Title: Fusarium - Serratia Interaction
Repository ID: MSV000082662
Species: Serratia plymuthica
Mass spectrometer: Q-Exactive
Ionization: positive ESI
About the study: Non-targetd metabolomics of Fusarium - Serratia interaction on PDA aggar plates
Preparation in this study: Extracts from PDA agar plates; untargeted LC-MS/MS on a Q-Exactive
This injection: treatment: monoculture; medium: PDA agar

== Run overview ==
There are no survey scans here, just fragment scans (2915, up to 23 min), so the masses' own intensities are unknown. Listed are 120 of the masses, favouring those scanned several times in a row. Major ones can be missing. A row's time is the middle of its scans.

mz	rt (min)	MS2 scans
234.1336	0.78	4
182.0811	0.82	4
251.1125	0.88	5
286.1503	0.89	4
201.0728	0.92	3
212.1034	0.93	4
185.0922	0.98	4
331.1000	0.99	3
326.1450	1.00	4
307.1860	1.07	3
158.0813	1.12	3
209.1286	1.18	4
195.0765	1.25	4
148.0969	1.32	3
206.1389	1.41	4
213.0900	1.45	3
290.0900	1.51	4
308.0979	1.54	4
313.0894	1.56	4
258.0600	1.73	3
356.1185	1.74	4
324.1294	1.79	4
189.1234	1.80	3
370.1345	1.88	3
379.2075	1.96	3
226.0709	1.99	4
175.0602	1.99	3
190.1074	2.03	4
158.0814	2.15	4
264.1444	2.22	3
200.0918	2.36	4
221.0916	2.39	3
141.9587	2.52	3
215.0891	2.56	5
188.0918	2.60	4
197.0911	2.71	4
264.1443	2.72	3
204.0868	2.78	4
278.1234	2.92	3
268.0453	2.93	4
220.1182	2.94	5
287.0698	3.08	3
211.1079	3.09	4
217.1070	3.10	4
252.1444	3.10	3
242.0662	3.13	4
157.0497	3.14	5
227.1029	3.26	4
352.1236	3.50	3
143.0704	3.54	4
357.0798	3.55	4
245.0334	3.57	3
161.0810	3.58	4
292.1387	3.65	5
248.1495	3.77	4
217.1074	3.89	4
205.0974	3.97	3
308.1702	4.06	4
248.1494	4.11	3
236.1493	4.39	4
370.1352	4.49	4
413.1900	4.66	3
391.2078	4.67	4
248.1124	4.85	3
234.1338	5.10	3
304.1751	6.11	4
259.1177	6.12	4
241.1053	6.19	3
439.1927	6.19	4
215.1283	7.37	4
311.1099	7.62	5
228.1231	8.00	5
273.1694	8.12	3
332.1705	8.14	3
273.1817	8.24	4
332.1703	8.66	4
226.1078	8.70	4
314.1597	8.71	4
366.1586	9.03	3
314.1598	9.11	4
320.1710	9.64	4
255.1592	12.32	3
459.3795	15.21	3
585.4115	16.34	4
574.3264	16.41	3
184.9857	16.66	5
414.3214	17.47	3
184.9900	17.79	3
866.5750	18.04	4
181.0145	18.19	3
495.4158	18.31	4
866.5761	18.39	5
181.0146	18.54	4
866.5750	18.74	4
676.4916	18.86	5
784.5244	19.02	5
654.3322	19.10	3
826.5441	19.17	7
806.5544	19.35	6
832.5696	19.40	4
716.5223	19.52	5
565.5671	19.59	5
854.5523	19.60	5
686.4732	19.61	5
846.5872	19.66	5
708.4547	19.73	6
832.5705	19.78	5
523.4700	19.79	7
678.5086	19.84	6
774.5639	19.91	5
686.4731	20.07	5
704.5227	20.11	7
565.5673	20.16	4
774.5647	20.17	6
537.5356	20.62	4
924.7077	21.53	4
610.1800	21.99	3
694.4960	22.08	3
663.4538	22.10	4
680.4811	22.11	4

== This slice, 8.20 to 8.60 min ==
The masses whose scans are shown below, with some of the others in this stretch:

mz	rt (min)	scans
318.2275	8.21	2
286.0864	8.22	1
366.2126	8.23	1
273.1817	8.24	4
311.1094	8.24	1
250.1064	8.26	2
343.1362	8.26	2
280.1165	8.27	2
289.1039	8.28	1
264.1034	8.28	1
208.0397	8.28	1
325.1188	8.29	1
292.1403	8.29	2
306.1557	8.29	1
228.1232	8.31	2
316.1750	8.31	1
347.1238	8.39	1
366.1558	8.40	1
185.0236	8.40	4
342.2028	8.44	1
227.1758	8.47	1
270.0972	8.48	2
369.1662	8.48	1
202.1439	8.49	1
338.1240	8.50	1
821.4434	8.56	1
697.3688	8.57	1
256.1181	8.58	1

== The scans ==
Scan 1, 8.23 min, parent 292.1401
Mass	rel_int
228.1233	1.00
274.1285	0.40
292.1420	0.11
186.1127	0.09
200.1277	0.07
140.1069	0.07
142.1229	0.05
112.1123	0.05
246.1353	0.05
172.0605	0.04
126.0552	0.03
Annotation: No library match. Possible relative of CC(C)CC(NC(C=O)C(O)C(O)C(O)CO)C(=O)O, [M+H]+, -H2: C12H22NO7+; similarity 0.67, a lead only. Ranked ion formulas (unconfirmed): C12H22NO7+, score 0.81. The first would be C12H21NO7 as [M+H]+. Under C12H22NO7+: peaks explained: 274.1285 C12H20NO6+, 228.1233 C11H18NO4+, 200.1277 C10H18NO3+, 186.1127 C9H16NO3+, 172.0605 C7H10NO4+, 142.1229 C8H16NO+, 140.1069 C8H14NO+, 112.1123 C7H14N+. Neutral losses: H2O to 274.1285, CH2O2 + H2O to 228.1233.

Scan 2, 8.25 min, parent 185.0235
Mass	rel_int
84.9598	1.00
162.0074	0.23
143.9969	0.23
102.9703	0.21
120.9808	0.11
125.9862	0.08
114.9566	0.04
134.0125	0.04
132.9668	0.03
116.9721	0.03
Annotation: Reads as calcium adduct ion (CaC5H9N2O3+). (p = 0.93)

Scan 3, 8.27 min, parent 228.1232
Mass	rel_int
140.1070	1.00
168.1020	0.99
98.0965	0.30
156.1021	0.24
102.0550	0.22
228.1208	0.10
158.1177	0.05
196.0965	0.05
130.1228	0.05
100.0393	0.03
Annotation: The ion is C11H18NO4+. (p = 1.00). Class: Carboxylic acids and derivatives.
Annotated peaks:
228.1208 C11H18NO4+ precursor
196.0965 C10H14NO3+ (loss of CH4O)
168.1020 C9H14NO2+ (loss of C2H4O2)
158.1177 C8H16NO2+ (loss of C3H2O2)
156.1021 C8H14NO2+ (loss of C3H4O2)
140.1070 C8H14NO+ (loss of C3H4O3)
130.1228 C7H16NO+ (loss of C4H2O3)
102.0550 C4H8NO2+
98.0965 C6H12N+

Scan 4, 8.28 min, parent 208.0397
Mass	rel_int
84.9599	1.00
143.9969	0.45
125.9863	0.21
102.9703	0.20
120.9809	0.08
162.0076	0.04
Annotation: Reads as calcium adduct ion (CaC7H10N3O2+). (p = 0.80)

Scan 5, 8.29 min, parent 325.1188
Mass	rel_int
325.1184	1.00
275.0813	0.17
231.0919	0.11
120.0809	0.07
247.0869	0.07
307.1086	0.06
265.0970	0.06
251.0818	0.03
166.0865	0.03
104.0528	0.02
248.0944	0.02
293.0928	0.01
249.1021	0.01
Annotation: C18H17N2O4+; most likely C18H16N2O4 as [M+H]+. No structure assigned. (p = 0.84).
Annotated peaks:
325.1184 C18H17N2O4+ precursor
307.1086 C18H15N2O3+ (loss of H2O)
293.0928 C17H13N2O3+ (loss of CH4O)
275.0813 C17H11N2O2+
265.0970 C16H13N2O2+ (loss of C2H4O2)
251.0818 C15H11N2O2+ (loss of C3H6O2)
249.1021 C16H13N2O+ (loss of C2H4O3)
247.0869 C16H11N2O+ (loss of C2H6O3)
231.0919 C16H11N2+ (loss of C2H6O4)
166.0865 C9H12NO2+
120.0809 C8H10N+

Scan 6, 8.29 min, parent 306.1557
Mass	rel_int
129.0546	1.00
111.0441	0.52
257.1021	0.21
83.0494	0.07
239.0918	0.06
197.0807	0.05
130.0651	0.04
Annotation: C13H24NO7+; most likely C13H20O7 as [M+NH4]+. No structure assigned. (p = 0.98).
Annotated peaks:
257.1021 C12H17O6+
239.0918 C12H15O5+
197.0807 C10H13O4+
129.0546 C6H9O3+
111.0441 C6H7O2+
83.0494 C5H7O+

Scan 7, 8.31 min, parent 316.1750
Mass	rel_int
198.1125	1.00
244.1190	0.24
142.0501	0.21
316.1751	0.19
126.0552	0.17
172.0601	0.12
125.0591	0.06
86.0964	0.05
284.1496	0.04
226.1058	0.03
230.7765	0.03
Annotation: The ion is C15H26NO6+. (p = 0.98).
Annotated peaks:
316.1751 C15H26NO6+ precursor
244.1190 C11H18NO5+ (loss of C4H8O)
198.1125 C10H16NO3+
172.0601 C7H10NO4+
142.0501 C6H8NO3+
126.0552 C6H8NO2+
125.0591 C7H9O2+
86.0964 C5H12N+

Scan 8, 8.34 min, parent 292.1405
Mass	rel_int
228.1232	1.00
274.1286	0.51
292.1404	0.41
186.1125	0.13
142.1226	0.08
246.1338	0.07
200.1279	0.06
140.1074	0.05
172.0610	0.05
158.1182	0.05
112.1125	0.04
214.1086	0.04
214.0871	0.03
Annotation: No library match. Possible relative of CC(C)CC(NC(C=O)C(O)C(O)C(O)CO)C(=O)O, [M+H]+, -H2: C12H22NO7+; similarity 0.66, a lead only. Ranked ion formulas (unconfirmed): C12H22NO7+, score 0.62. The first would be C12H21NO7 as [M+H]+. Under C12H22NO7+: fragment formulas: 274.1286 C12H20NO6+, 246.1338 C11H20NO5+, 228.1232 C11H18NO4+, 200.1279 C10H18NO3+, 186.1125 C9H16NO3+, 172.0610 C7H10NO4+, 158.1182 C8H16NO2+, 142.1226 C8H16NO+, 140.1074 C8H14NO+, 112.1125 C7H14N+.

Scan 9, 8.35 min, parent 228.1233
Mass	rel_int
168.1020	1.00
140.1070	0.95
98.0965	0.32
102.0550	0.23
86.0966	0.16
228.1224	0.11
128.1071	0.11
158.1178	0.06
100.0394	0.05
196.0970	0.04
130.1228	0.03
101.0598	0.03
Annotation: The ion is C11H18NO4+. (p = 1.00). Class: Carboxylic acids and derivatives.
Annotated peaks:
228.1224 C11H18NO4+ precursor
196.0970 C10H14NO3+ (loss of CH4O)
168.1020 C9H14NO2+ (loss of C2H4O2)
158.1178 C8H16NO2+ (loss of C3H2O2)
140.1070 C8H14NO+ (loss of C3H4O3)
128.1071 C7H14NO+
102.0550 C4H8NO2+
100.0394 C4H6NO2+
98.0965 C6H12N+
86.0966 C5H12N+

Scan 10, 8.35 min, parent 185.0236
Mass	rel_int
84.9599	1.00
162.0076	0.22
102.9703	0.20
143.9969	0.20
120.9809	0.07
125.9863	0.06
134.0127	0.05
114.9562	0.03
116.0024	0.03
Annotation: Reads as calcium adduct ion (CaC5H9N2O3+). (p = 0.93)

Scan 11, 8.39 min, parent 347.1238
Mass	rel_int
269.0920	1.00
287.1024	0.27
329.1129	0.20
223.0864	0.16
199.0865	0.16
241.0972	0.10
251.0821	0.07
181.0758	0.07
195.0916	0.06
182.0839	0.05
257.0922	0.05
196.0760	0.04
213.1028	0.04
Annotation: C17H19N2O6+; most likely C17H18N2O6 as [M+H]+. No structure assigned. (p = 0.83).
Possible structures for C17H18N2O6 [M+H]+ (probability):
COC(=O)C(O)C(O)c1cc2c([nH]c3ccccc32)c(C(O)CO)n1 (in silico) 0.12
something else 0.88
Annotated peaks:
329.1129 C17H17N2O5+ (loss of H2O)
287.1024 C15H15N2O4+ (loss of C2H4O2)
269.0920 C15H13N2O3+ (loss of C2H6O3)
257.0922 C14H13N2O3+ (loss of C3H6O3)
251.0821 C15H11N2O2+
241.0972 C14H13N2O2+
223.0864 C14H11N2O+
199.0865 C12H11N2O+
195.0916 C13H11N2+
181.0758 C12H9N2+

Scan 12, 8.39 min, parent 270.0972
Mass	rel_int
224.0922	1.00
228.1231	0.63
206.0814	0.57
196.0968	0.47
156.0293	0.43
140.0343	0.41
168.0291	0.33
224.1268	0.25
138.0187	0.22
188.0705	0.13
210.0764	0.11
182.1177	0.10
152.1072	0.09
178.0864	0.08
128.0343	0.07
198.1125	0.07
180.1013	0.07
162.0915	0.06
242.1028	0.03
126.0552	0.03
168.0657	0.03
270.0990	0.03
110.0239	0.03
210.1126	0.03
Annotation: C12H16NO6+; most likely C12H15NO6 as [M+H]+. No structure assigned. (p = 0.94). Class: Carboxylic acids and derivatives.
Possible structures for C12H15NO6 [M+H]+ (probability):
CC(C)CC(C(=O)O)N1C(=O)C=C(C(=O)O)CC1=O 0.18
something else 0.82
Annotated peaks:
270.0990 C12H16NO6+ precursor
224.0922 C11H14NO4+ (loss of CH2O2)
210.0764 C10H12NO4+ (loss of C2H4O2)
206.0814 C11H12NO3+ (loss of CH2O2 + H2O)
198.1125 C10H16NO3+ (loss of C2O3)
196.0968 C10H14NO3+ (loss of C2H2O3)
188.0705 C11H10NO2+
182.1177 C10H16NO2+ (loss of C2O4)
180.1013 C10H14NO2+ (loss of C2H2O4)
178.0864 C10H12NO2+ (loss of C2H4O4)
168.0291 C7H6NO4+
162.0915 C10H12NO+
156.0293 C6H6NO4+
152.1072 C9H14NO+
140.0343 C6H6NO3+
138.0187 C6H4NO3+
128.0343 C5H6NO3+

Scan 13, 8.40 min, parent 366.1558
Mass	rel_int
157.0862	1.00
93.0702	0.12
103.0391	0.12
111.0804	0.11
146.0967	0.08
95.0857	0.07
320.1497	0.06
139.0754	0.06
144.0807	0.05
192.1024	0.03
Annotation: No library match. Ranked ion formulas (unconfirmed): C18H24NO7+, score 0.84. Under C18H24NO7+: fragments: 320.1497 C17H22NO5+, 157.0862 C8H13O3+, 146.0967 C10H12N+, 144.0807 C10H10N+, 139.0754 C8H11O2+, 111.0804 C7H11O+, 103.0391 C4H7O3+, 95.0857 C7H11+, 93.0702 C7H9+.

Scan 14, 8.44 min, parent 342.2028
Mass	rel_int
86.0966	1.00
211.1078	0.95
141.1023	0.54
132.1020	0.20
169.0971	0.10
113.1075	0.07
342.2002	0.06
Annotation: Best ion formula, uncertain: C16H28N3O5+. (p = 0.82).
Annotated peaks:
342.2002 C16H28N3O5+ precursor
211.1078 C10H15N2O3+
169.0971 C8H13N2O2+
141.1023 C7H13N2O+
132.1020 C6H14NO2+
113.1075 C6H13N2+
86.0966 C5H12N+

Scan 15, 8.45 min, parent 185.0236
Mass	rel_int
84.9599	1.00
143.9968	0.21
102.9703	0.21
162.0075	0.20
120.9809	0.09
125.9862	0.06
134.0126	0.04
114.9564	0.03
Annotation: Reads as calcium adduct ion (CaC5H9N2O3+). (p = 0.93)

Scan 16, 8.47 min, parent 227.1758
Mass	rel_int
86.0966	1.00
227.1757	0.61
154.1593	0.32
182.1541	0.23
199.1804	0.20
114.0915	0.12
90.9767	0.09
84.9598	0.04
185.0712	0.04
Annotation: [M+H]+ of C12H22N2O2; a weak lead is Cyclo(L-leucyl-leucyl), CC(C)CC1NC(=O)C(CC(C)C)NC1=O or something close to it. (p = 0.50). Class: Carboxylic acids and derivatives.
Annotated peaks:
227.1757 C12H23N2O2+ precursor
199.1804 C11H23N2O+ (loss of CO)
182.1541 C11H20NO+ (loss of CH3NO)
154.1593 C10H20N+ (loss of C2H3NO2)
114.0915 C6H12NO+
86.0966 C5H12N+

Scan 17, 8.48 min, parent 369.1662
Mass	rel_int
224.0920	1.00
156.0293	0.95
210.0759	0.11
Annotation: C17H25N2O7+; most likely C17H24N2O7 as [M+H]+. No structure assigned. (p = 0.71).
Possible structures for C17H24N2O7 [M+H]+ (probability):
COC(=O)C1=C(C)NC(C)=C(C(=O)OC)C1C(=O)OCC(=O)NC(C)C 0.09
CCOC(=O)C1C(C)=NC(C)=C(C(=O)O)C1C(=O)OCC(=O)NC(C)C (in silico) 0.09
CCCNC(=O)COC(=O)C1C(C(=O)OC)=C(C)N=C(C)C1C(=O)OC 0.04
COC(=O)C1=C(C)N=C(C)C(C(=O)OC)C1C(=O)OCC(=O)NC(C)C 0.04
CCOC(=O)C1=C(C)NC(C)=C(C(=O)OCC)C1C(=O)OCC(=O)NC 0.04
something else 0.70
Annotated peaks:
224.0920 C11H14NO4+
210.0759 C10H12NO4+
156.0293 C6H6NO4+

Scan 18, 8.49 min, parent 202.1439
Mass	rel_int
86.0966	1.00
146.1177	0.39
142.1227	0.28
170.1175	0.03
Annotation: C10H20NO3+; most likely C10H19NO3 as [M+H]+. No structure assigned. (p = 0.96). Class: Carboxylic acids and derivatives.
Annotated peaks:
146.1177 C7H16NO2+ (loss of C3H4O)
142.1227 C8H16NO+ (loss of C2H4O2)
86.0966 C5H12N+

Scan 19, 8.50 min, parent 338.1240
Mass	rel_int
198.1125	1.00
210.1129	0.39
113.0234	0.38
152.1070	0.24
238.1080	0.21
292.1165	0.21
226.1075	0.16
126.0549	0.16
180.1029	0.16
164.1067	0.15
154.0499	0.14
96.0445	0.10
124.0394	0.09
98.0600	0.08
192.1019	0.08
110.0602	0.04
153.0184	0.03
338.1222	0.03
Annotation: C16H20NO7+; most likely C16H19NO7 as [M+H]+. No structure assigned. (p = 0.74).
Annotated peaks:
338.1222 C16H20NO7+ precursor
238.1080 C12H16NO4+
226.1075 C11H16NO4+
210.1129 C11H16NO3+
198.1125 C10H16NO3+
192.1019 C11H14NO2+
180.1029 C10H14NO2+
164.1067 C10H14NO+
154.0499 C7H8NO3+
152.1070 C9H14NO+
126.0549 C6H8NO2+
124.0394 C6H6NO2+
113.0234 C5H5O3+
110.0602 C6H8NO+
98.0600 C5H8NO+
96.0445 C5H6NO+

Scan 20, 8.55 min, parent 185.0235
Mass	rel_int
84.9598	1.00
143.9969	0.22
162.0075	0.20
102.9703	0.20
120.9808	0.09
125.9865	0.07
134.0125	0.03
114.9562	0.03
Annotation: Reads as calcium adduct ion (CaC5H9N2O3+). (p = 0.93)

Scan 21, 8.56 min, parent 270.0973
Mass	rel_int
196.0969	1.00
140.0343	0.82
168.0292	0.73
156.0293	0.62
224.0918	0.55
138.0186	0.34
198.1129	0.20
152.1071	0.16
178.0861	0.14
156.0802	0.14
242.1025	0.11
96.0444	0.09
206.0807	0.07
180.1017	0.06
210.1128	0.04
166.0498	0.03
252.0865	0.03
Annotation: C12H16NO6+; most likely C12H15NO6 as [M+H]+. No structure assigned. (p = 0.97). Class: Carboxylic acids and derivatives.
Possible structures for C12H15NO6 [M+H]+ (probability):
CC(C)CC(C(=O)O)N1C(=O)C=C(C(=O)O)CC1=O 0.18
something else 0.82
Annotated peaks:
242.1025 C11H16NO5+ (loss of CO)
224.0918 C11H14NO4+ (loss of CH2O2)
206.0807 C11H12NO3+ (loss of CH2O2 + H2O)
198.1129 C10H16NO3+ (loss of C2O3)
196.0969 C10H14NO3+ (loss of C2H2O3)
180.1017 C10H14NO2+ (loss of C2H2O4)
178.0861 C10H12NO2+ (loss of C2H4O4)
168.0292 C7H6NO4+
156.0802 C11H10N+
156.0293 C6H6NO4+
152.1071 C9H14NO+
140.0343 C6H6NO3+
138.0186 C6H4NO3+
96.0444 C5H6NO+

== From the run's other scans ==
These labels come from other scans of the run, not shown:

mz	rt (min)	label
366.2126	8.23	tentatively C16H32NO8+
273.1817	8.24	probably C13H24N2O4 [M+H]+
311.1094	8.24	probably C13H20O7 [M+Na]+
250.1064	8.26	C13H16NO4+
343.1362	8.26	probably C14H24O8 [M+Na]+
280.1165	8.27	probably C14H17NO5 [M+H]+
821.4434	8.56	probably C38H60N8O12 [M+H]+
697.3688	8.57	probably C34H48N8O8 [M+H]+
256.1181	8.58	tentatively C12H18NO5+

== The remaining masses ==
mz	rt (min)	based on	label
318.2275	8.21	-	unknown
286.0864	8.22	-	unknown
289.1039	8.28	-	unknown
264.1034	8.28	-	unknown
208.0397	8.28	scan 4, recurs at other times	probably a calcium adduct ion (perhaps background, or a peak's tail)
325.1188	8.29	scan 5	probably C18H16N2O4 [M+H]+
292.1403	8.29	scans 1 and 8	unknown
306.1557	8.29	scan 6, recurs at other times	probably C13H20O7 [M+NH4]+ (perhaps background, or a peak's tail)
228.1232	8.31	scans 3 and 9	C11H18NO4+
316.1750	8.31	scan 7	C15H26NO6+
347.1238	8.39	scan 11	probably C17H18N2O6 [M+H]+
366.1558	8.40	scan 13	unknown
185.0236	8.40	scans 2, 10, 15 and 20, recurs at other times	probably a calcium adduct ion (perhaps background, or a peak's tail)
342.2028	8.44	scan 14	tentatively C16H28N3O5+
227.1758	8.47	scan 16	tentatively Cyclo(L-leucyl-leucyl) or an isomer, C12H22N2O2 [M+H]+
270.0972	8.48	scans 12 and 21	probably C12H15NO6 [M+H]+
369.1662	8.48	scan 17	probably C17H24N2O7 [M+H]+
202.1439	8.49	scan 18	probably C10H19NO3 [M+H]+
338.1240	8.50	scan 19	probably C16H19NO7 [M+H]+